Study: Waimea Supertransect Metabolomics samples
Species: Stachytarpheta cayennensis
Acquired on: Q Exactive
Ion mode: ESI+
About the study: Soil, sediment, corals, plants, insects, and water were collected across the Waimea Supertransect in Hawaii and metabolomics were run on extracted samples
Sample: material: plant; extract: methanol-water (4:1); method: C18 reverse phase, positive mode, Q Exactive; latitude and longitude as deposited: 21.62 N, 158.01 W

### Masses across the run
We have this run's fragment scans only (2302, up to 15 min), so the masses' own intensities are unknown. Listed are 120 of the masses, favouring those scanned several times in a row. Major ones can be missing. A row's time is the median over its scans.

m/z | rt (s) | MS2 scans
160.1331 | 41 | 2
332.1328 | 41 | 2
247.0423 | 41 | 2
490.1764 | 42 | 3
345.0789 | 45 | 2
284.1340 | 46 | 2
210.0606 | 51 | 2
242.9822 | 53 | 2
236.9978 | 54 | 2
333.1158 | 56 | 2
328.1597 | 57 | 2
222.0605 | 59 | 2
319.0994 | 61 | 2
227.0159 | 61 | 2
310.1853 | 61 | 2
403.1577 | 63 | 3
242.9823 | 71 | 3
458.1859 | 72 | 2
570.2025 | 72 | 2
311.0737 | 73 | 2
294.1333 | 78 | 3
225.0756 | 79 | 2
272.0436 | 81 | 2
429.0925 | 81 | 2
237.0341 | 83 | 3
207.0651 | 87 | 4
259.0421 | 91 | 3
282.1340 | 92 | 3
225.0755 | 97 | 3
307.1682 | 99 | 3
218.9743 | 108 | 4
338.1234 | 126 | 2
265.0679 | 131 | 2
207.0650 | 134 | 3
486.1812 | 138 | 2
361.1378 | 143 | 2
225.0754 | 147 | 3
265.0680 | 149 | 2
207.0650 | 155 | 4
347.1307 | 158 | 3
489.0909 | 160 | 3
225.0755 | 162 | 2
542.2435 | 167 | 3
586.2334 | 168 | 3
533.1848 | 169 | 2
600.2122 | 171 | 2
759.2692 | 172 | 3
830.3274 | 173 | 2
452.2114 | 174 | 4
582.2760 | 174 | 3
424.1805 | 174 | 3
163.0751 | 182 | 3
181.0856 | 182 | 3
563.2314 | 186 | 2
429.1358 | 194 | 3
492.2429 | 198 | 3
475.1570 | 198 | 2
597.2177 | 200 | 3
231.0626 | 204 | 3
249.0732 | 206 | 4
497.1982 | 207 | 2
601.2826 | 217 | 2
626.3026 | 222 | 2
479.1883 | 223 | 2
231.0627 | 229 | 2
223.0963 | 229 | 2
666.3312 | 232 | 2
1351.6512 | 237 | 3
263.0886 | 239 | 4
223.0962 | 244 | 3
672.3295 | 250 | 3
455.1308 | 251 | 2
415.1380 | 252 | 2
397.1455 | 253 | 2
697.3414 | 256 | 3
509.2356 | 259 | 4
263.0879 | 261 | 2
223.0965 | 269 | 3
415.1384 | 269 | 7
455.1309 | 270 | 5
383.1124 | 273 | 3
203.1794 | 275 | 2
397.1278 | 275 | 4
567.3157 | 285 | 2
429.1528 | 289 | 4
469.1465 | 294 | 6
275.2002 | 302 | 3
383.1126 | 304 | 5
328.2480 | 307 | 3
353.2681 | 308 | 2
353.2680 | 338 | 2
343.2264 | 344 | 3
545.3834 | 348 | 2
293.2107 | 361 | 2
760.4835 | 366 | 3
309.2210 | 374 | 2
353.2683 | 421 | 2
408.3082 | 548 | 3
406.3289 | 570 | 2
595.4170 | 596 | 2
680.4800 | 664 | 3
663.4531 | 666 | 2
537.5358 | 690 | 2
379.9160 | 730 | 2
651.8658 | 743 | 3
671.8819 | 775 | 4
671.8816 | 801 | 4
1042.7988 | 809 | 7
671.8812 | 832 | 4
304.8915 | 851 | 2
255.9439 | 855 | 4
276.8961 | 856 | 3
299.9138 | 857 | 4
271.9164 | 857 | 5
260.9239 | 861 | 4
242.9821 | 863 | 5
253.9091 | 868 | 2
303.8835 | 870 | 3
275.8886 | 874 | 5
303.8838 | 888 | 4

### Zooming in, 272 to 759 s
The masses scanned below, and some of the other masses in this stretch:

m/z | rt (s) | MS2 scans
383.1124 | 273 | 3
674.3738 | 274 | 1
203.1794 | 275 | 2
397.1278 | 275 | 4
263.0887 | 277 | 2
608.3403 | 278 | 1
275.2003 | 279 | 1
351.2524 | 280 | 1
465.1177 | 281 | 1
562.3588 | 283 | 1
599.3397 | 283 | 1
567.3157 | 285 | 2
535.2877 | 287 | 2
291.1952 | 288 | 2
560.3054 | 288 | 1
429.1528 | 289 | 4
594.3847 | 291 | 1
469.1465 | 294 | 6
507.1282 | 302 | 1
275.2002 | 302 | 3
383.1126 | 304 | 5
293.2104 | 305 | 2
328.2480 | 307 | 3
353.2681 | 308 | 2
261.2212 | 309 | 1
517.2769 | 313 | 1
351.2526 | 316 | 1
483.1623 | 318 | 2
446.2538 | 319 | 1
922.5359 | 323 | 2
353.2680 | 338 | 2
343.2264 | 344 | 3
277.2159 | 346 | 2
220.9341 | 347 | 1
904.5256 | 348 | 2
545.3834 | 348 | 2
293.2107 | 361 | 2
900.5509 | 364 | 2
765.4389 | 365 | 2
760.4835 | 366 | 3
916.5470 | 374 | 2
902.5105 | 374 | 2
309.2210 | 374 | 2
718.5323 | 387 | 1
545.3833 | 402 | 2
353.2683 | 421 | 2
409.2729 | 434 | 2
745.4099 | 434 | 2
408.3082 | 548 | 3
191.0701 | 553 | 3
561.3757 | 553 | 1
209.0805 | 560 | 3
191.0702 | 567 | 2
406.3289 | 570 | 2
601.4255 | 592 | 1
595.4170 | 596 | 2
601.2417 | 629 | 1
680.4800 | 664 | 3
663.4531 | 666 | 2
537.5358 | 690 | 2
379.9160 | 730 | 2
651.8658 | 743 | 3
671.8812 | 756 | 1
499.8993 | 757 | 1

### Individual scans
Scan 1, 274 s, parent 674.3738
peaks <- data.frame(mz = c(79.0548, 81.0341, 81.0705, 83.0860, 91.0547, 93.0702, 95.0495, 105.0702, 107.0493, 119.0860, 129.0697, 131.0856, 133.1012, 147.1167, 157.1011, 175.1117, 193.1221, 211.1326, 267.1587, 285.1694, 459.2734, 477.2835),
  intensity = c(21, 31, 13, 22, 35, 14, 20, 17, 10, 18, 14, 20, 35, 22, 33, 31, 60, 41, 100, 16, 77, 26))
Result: Ion C33H56NO13+, likely [M+NH4]+ of C33H52O13; structure open.
Peaks:
- 79.0548 C6H7+
- 81.0341 C5H5O+
- 81.0705 C6H9+
- 83.0860 C6H11+
- 91.0547 C7H7+
- 93.0702 C7H9+
- 95.0495 C6H7O+
- 105.0702 C8H9+
- 107.0493 C7H7O+
- 119.0860 C9H11+
- 129.0697 C10H9+
- 131.0856 C10H11+
- 133.1012 C10H13+
- 147.1167 C11H15+
- 157.1011 C12H13+
- 175.1117 C12H15O+
- 193.1221 C12H17O2+
- 211.1326 C12H19O3+
- 267.1587 C15H23O4+
- 285.1694 C15H25O5+
- 477.2835 C27H41O7+

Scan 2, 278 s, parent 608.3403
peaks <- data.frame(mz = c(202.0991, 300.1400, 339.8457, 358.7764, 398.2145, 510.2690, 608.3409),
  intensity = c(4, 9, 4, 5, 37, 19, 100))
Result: The ion is C30H51NNaO10+. This ion alone may not settle the call.
Peaks:
- 202.0991 C13H14O2+•
- 398.2145 C18H33NNaO7+
- 608.3409 C30H51NNaO10+ (precursor)

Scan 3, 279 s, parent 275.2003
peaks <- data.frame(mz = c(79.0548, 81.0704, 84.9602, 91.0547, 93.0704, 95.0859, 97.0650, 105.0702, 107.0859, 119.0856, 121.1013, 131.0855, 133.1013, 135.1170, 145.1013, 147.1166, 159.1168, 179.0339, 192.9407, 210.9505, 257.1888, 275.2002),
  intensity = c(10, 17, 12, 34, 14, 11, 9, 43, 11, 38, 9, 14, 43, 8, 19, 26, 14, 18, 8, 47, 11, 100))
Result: The ion is C18H27O2+. Class: Fatty Acyls.
Peaks:
- 79.0548 C6H7+
- 81.0704 C6H9+
- 91.0547 C7H7+
- 93.0704 C7H9+
- 95.0859 C7H11+
- 97.0650 C6H9O+
- 105.0702 C8H9+
- 107.0859 C8H11+
- 119.0856 C9H11+
- 121.1013 C9H13+
- 131.0855 C10H11+
- 133.1013 C10H13+
- 135.1170 C10H15+
- 145.1013 C11H13+
- 147.1166 C11H15+
- 159.1168 C12H15+
- 275.2002 C18H27O2+ (precursor)

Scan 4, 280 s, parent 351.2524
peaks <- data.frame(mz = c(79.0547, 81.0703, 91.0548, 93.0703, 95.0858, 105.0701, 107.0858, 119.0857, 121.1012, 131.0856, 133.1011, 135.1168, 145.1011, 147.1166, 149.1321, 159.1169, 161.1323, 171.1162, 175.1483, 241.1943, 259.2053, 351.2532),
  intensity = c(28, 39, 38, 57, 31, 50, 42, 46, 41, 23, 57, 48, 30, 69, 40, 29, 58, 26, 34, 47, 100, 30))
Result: Ion C21H35O4+, likely [M+H]+ of C21H34O4; structure open.
Peaks:
- 79.0547 C6H7+
- 81.0703 C6H9+
- 91.0548 C7H7+
- 93.0703 C7H9+
- 95.0858 C7H11+
- 105.0701 C8H9+
- 107.0858 C8H11+
- 119.0857 C9H11+
- 121.1012 C9H13+
- 131.0856 C10H11+
- 133.1011 C10H13+
- 135.1168 C10H15+
- 145.1011 C11H13+
- 147.1166 C11H15+
- 149.1321 C11H17+
- 159.1169 C12H15+
- 161.1323 C12H17+
- 171.1162 C13H15+
- 175.1483 C13H19+
- 241.1943 C18H25+
- 259.2053 C18H27O+
- 351.2532 C21H35O4+ (precursor)

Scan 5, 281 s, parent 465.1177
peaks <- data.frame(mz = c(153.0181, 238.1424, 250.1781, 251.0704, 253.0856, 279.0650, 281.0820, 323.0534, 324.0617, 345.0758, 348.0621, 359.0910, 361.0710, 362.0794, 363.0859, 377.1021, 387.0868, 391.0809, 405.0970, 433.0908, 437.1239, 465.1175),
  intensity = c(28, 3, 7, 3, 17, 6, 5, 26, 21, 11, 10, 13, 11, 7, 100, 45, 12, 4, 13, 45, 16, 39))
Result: The ion is C25H21O9+.
Peaks:
- 153.0181 C7H5O4+
- 253.0856 C16H13O3+
- 279.0650 C17H11O4+
- 281.0820 C17H13O4+
- 324.0617 C18H12O6+•
- 345.0758 C21H13O5+
- 359.0910 C22H15O5+
- 361.0710 C21H13O6+
- 363.0859 C21H15O6+
- 377.1021 C22H17O6+
- 387.0868 C23H15O6+
- 391.0809 C22H15O7+
- 405.0970 C23H17O7+
- 433.0908 C24H17O8+
- 437.1239 C24H21O8+
- 465.1175 C25H21O9+ (precursor)

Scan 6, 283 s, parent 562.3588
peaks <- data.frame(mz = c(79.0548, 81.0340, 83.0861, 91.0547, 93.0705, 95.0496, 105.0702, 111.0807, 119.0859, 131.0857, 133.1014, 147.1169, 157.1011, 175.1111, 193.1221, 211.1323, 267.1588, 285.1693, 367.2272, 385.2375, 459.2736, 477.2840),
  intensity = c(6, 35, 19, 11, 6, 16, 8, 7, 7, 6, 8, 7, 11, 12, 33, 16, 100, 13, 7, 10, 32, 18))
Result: Ion C28H52NO10+, likely [M+NH4]+ of C28H48O10; structure open.
Peaks:
- 79.0548 C6H7+
- 81.0340 C5H5O+
- 83.0861 C6H11+
- 91.0547 C7H7+
- 93.0705 C7H9+
- 95.0496 C6H7O+
- 105.0702 C8H9+
- 111.0807 C7H11O+
- 119.0859 C9H11+
- 131.0857 C10H11+
- 133.1014 C10H13+
- 147.1169 C11H15+
- 157.1011 C12H13+
- 175.1111 C12H15O+
- 193.1221 C12H17O2+
- 211.1323 C12H19O3+
- 267.1588 C15H23O4+
- 285.1693 C15H25O5+
- 459.2736 C27H39O6+
- 477.2840 C27H41O7+

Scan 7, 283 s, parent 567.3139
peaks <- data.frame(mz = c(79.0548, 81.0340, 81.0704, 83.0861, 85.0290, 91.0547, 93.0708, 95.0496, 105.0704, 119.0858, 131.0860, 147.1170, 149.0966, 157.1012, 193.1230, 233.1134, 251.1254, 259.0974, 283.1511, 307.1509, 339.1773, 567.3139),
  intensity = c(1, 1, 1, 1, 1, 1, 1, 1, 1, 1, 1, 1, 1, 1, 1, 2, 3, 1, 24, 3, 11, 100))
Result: Comes out with scan 6, and the two masses fit one molecule, C28H48O10, as [M+NH4]+ there and [M+Na]+ here. So this ion is probably C28H48NaO10+.
Peaks:
- 81.0340 C5H5O+
- 81.0704 C6H9+
- 91.0547 C7H7+
- 119.0858 C9H11+
- 157.1012 C12H13+
- 193.1230 C12H17O2+
- 251.1254 C12H20NaO4+
- 283.1511 C13H24NaO5+
- 307.1509 C15H24NaO5+
- 339.1773 C16H28NaO6+
- 567.3139 C28H48NaO10+ (precursor)

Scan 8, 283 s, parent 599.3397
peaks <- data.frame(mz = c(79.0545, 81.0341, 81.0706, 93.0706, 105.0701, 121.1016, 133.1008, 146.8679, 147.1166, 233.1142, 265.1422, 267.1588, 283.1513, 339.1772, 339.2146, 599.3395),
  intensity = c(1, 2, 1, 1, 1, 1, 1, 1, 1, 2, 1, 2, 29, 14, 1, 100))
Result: Low-mass fragments fit 81.0341 C5H5O+.

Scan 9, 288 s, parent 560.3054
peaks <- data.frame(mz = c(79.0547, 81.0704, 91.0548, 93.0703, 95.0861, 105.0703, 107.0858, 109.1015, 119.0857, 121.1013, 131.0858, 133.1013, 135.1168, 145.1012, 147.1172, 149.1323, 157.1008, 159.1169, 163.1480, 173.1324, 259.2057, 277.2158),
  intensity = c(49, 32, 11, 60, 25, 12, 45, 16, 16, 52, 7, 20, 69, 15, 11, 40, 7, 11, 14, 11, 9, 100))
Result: Ion C27H46NO11+, likely [M+NH4]+ of C27H42O11; structure open. Class: Fatty Acyls.
Peaks:
- 79.0547 C6H7+
- 81.0704 C6H9+
- 91.0548 C7H7+
- 93.0703 C7H9+
- 95.0861 C7H11+
- 105.0703 C8H9+
- 107.0858 C8H11+
- 109.1015 C8H13+
- 119.0857 C9H11+
- 121.1013 C9H13+
- 131.0858 C10H11+
- 133.1013 C10H13+
- 135.1168 C10H15+
- 145.1012 C11H13+
- 147.1172 C11H15+
- 149.1323 C11H17+
- 157.1008 C12H13+
- 159.1169 C12H15+
- 163.1480 C12H19+
- 173.1324 C13H17+
- 259.2057 C18H27O+
- 277.2158 C18H29O2+

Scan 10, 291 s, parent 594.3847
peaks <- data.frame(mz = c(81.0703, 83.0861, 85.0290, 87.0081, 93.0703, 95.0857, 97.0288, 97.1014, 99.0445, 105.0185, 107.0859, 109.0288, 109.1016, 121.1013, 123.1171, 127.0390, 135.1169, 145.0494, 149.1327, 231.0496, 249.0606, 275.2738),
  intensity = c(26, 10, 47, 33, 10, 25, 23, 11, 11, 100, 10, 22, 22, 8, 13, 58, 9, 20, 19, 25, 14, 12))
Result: Low-mass fragments fit 149.1327 C11H17+, 135.1169 C10H15+, 127.0390 C6H7O3+, 123.1171 C9H15+, 121.1013 C9H13+, 109.1016 C8H13+, 109.0288 C6H5O2+, 107.0859 C8H11+, 105.0185 C3H5O4+, 99.0445 C5H7O2+, 97.1014 C7H13+, 97.0288 C5H5O2+, 95.0857 C7H11+, 93.0703 C7H9+, 87.0081 C3H3O3+, 85.0290 C4H5O2+, 83.0861 C6H11+, 81.0703 C6H9+.

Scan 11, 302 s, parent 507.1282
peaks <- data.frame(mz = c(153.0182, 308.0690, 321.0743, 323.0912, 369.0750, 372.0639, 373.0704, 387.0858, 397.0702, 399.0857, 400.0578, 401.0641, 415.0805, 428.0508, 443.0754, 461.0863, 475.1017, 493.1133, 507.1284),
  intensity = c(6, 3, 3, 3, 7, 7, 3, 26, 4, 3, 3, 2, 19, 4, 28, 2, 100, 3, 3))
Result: Precursor loses CH4O to 475.1017. Tentative formulas, best first: C27H23O10+ 0.86. Assuming C27H23O10+: fragments: 475.1017 C26H19O9+, 443.0754 C25H15O8+, 415.0805 C24H15O7+, 387.0858 C23H15O6+, 369.0750 C23H13O5+, 153.0182 C7H5O4+.

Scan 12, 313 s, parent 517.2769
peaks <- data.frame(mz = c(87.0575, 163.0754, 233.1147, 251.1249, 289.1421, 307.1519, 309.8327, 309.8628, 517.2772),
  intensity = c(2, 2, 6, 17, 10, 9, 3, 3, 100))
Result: Ion C27H42NaO8+, likely [M+Na]+ of C27H42O8; structure open.
Peaks:
- 163.0754 C10H11O2+
- 233.1147 C12H18NaO3+
- 251.1249 C12H20NaO4+
- 289.1421 C15H22NaO4+
- 307.1519 C15H24NaO5+
- 517.2772 C27H42NaO8+ (precursor)

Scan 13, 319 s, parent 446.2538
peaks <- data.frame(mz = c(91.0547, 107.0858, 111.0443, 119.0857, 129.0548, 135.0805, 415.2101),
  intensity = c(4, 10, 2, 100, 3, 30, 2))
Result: Ion C25H36NO6+, likely [M+NH4]+ of C25H32O6; structure open.
Possible structures for C25H32O6 [M+NH4]+ (probability):
- Cc1ccc(C2OC(C(O)CO)C3OC(c4ccc(C)c(C)c4)OC(C)C3O2)cc1C (13%)
- Cc1ccc(C2OC3COC(c4ccc(C(C)C)cc4)OC3C(C(O)CO)O2)cc1C (9%)
- Cc1ccc(C2OCC3OC(c4ccc(C(C)C)cc4)OC(C(O)CO)C3O2)cc1C (5%)
- none of these (73%)
Peaks:
- 107.0858 C8H11+
- 119.0857 C9H11+
- 135.0805 C9H11O+

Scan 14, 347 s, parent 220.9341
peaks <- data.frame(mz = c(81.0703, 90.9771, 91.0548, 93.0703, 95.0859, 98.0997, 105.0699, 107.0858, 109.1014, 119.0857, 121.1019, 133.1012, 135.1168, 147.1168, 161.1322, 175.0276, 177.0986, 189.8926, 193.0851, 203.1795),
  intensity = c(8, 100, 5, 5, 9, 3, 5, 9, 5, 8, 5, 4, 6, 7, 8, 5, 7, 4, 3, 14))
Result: Unassigned.

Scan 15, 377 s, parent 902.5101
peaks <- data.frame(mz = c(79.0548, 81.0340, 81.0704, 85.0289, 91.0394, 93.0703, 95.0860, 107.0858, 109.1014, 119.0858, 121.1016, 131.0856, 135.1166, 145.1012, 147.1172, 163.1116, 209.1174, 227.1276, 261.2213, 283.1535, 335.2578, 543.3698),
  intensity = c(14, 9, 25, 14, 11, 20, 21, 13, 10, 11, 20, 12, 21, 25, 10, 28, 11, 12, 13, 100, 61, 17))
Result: Ion C45H76NO17+, likely [M+NH4]+ of C45H72O17; structure open.
Peaks:
- 79.0548 C6H7+
- 81.0340 C5H5O+
- 81.0704 C6H9+
- 85.0289 C4H5O2+
- 91.0394 C3H7O3+
- 93.0703 C7H9+
- 95.0860 C7H11+
- 107.0858 C8H11+
- 109.1014 C8H13+
- 119.0858 C9H11+
- 121.1016 C9H13+
- 131.0856 C10H11+
- 135.1166 C10H15+
- 145.1012 C11H13+
- 147.1172 C11H15+
- 163.1116 C11H15O+
- 209.1174 C12H17O3+
- 227.1276 C12H19O4+
- 261.2213 C18H29O+
- 283.1535 C15H23O5+
- 335.2578 C21H35O3+
- 543.3698 C33H51O6+

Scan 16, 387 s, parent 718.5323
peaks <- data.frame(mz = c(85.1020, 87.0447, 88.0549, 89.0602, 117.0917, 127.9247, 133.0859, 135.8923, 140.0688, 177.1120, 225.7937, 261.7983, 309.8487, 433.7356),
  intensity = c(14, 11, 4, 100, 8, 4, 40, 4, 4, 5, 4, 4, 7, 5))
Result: Tentatively CCCCCCCCCCCOCCOCCOCCOCCOCCOCCOCCOCCOCCOCCOCCOCCO or a related isomer (C35H72O13, [M+NH4]+).
Peaks:
- 85.1020 C6H13+
- 87.0447 C4H7O2+
- 89.0602 C4H9O2+
- 117.0917 C6H13O2+
- 133.0859 C6H13O3+
- 177.1120 C8H17O4+

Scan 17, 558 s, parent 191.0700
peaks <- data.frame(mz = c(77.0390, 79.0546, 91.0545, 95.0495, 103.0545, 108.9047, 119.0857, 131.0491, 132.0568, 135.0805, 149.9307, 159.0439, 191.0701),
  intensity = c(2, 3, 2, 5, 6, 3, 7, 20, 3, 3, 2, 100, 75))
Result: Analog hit: Sinapyl alcohol | COc1cc(C=CCO)cc(OC)c1O | [M+H-H2O]+ | delta -2.0157 | -H2. Ion formula C11H11O3+. Treat the relationship as a lead only.
Peaks:
- 77.0390 C6H5+
- 79.0546 C6H7+
- 91.0545 C7H7+
- 95.0495 C6H7O+
- 103.0545 C8H7+
- 119.0857 C9H11+
- 131.0491 C9H7O+
- 135.0805 C9H11O+
- 159.0439 C10H7O2+
- 191.0701 C11H11O3+ (precursor)

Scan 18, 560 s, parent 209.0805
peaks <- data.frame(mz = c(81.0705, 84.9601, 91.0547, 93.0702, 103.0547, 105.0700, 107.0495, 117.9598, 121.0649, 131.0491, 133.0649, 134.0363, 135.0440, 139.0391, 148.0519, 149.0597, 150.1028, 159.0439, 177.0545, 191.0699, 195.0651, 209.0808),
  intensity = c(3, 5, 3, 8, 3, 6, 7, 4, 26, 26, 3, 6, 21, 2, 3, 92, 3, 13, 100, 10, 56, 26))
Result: The ion is C11H13O4+.
Peaks:
- 93.0702 C7H9+
- 105.0700 C8H9+
- 107.0495 C7H7O+
- 121.0649 C8H9O+
- 131.0491 C9H7O+
- 135.0440 C8H7O2+
- 149.0597 C9H9O2+
- 159.0439 C10H7O2+
- 177.0545 C10H9O3+
- 191.0699 C11H11O3+
- 195.0651 C10H11O4+
- 209.0808 C11H13O4+ (precursor)

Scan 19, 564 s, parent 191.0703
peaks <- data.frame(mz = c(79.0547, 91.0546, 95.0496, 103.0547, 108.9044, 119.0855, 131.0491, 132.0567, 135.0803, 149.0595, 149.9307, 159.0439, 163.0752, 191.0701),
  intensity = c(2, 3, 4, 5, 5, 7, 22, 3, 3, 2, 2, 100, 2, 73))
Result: The ion is C11H11O3+.
Peaks:
- 103.0547 C8H7+
- 119.0855 C9H11+
- 131.0491 C9H7O+
- 159.0439 C10H7O2+
- 191.0701 C11H11O3+ (precursor)

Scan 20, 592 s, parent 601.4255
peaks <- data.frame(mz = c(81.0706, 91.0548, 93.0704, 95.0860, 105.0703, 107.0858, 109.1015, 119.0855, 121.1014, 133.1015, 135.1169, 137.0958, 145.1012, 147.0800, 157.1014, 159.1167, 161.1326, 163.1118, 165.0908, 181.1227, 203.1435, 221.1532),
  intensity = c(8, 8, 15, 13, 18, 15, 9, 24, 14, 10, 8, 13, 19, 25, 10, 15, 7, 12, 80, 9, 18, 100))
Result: The ion is C40H57O4+. Class: Prenol lipids.
Peaks:
- 81.0706 C6H9+
- 91.0548 C7H7+
- 93.0704 C7H9+
- 95.0860 C7H11+
- 105.0703 C8H9+
- 107.0858 C8H11+
- 109.1015 C8H13+
- 119.0855 C9H11+
- 121.1014 C9H13+
- 133.1015 C10H13+
- 135.1169 C10H15+
- 137.0958 C9H13O+
- 145.1012 C11H13+
- 147.0800 C10H11O+
- 157.1014 C12H13+
- 159.1167 C12H15+
- 161.1326 C12H17+
- 163.1118 C11H15O+
- 165.0908 C10H13O2+
- 181.1227 C11H17O2+
- 203.1435 C14H19O+
- 221.1532 C14H21O2+

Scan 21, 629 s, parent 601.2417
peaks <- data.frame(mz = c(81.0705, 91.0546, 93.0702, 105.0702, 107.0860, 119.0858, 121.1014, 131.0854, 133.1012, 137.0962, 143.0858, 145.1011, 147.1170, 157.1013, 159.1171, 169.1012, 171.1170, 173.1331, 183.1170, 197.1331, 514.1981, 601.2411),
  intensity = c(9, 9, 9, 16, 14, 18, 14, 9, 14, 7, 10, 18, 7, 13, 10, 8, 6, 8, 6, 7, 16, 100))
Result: Low-mass fragments fit 173.1331 C13H17+, 171.1170 C13H15+, 169.1012 C13H13+, 159.1171 C12H15+, 157.1013 C12H13+, 147.1170 C11H15+, 145.1011 C11H13+, 143.0858 C11H11+, 137.0962 C9H13O+, 133.1012 C10H13+, 131.0854 C10H11+, 121.1014 C9H13+, 119.0858 C9H11+, 107.0860 C8H11+, 105.0702 C8H9+, 93.0702 C7H9+, 91.0546 C7H7+. Tentative formulas, best first: C35H37O9+ 0.40.

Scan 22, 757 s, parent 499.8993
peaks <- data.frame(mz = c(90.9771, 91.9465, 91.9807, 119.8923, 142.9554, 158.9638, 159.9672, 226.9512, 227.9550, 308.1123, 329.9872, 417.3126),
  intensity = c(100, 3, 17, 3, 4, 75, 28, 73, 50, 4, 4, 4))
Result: Reads as inorganic or metal-containing ion.

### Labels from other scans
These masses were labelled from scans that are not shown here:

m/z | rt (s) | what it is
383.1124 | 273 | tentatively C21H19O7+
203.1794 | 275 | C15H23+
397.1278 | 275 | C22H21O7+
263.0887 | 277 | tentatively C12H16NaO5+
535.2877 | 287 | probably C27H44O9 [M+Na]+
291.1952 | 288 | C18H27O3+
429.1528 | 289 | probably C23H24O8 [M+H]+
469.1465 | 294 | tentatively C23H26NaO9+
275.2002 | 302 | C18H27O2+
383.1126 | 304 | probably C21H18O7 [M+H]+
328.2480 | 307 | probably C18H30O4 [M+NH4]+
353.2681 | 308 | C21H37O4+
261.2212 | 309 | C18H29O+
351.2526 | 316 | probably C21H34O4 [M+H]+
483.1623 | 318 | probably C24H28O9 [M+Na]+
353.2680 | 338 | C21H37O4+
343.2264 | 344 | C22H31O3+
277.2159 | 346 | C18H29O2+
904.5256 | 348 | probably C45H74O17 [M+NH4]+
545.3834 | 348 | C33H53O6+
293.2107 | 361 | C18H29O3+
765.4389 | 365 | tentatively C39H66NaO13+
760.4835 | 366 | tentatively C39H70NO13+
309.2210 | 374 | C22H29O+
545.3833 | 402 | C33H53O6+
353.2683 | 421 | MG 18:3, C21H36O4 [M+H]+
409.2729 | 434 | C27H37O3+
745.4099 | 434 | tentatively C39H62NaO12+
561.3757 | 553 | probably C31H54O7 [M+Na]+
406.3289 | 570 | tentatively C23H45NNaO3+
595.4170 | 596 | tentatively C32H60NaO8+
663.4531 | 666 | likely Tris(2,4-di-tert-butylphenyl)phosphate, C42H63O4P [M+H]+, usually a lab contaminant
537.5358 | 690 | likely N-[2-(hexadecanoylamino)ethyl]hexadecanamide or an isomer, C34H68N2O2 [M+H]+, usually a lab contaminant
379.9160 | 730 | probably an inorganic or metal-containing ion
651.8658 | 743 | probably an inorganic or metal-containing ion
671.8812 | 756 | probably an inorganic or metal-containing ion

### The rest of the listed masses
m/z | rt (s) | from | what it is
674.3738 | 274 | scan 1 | probably C33H52O13 [M+NH4]+
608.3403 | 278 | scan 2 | probably C30H51NNaO10+
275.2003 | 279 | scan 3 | C18H27O2+
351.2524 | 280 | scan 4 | probably C21H34O4 [M+H]+
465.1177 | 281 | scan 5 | C25H21O9+
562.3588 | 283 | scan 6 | probably C28H48O10 [M+NH4]+
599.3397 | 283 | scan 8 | unknown
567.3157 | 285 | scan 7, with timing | probably [M+Na]+ of the molecule that gives 562.3588 (C28H48O10)
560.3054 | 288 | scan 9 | probably C27H42O11 [M+NH4]+
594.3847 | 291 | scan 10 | unknown
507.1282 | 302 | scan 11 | unknown
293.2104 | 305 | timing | probably [M+H-H2O]+ of the molecule that gives 328.2480 (C18H30O4)
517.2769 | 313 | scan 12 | probably C27H42O8 [M+Na]+
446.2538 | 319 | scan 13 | probably C25H32O6 [M+NH4]+
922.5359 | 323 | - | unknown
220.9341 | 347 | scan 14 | unknown
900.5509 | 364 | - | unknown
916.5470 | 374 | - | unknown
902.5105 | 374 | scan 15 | probably C45H72O17 [M+NH4]+
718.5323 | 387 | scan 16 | tentatively CCCCCCCCCCCOCCOCCOCCOCCOCCOCCOCCOCCOCCOCCOCCOCCO or an isomer, C35H72O13 [M+NH4]+, usually a lab contaminant
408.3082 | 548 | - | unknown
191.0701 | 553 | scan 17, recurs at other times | C11H11O3+ (perhaps background, or a peak's tail)
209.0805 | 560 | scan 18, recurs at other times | C11H13O4+ (perhaps background, or a peak's tail)
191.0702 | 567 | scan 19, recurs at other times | C11H11O3+ (perhaps background, or a peak's tail)
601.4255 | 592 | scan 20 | C40H57O4+
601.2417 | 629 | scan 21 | unknown
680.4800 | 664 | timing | probably [M+NH4]+ of the molecule that gives 663.4531 (likely Tris(2,4-di-tert-butylphenyl)phosphate), usually a lab contaminant
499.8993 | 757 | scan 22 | probably an inorganic or metal-containing ion

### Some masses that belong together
- At 283 s, 2 masses probably come from one molecule, C28H48O10: 562.3588 [M+NH4]+ and 567.3157 [M+Na]+.
- At 307 s, 2 masses probably come from one molecule, C18H30O4: 328.2480 [M+NH4]+ and 293.2104 [M+H-H2O]+.
- At 666 s, 2 masses probably come from one molecule, likely Tris(2,4-di-tert-butylphenyl)phosphate (C42H63O4P), usually a lab contaminant: 663.4531 [M+H]+ and 680.4800 [M+NH4]+.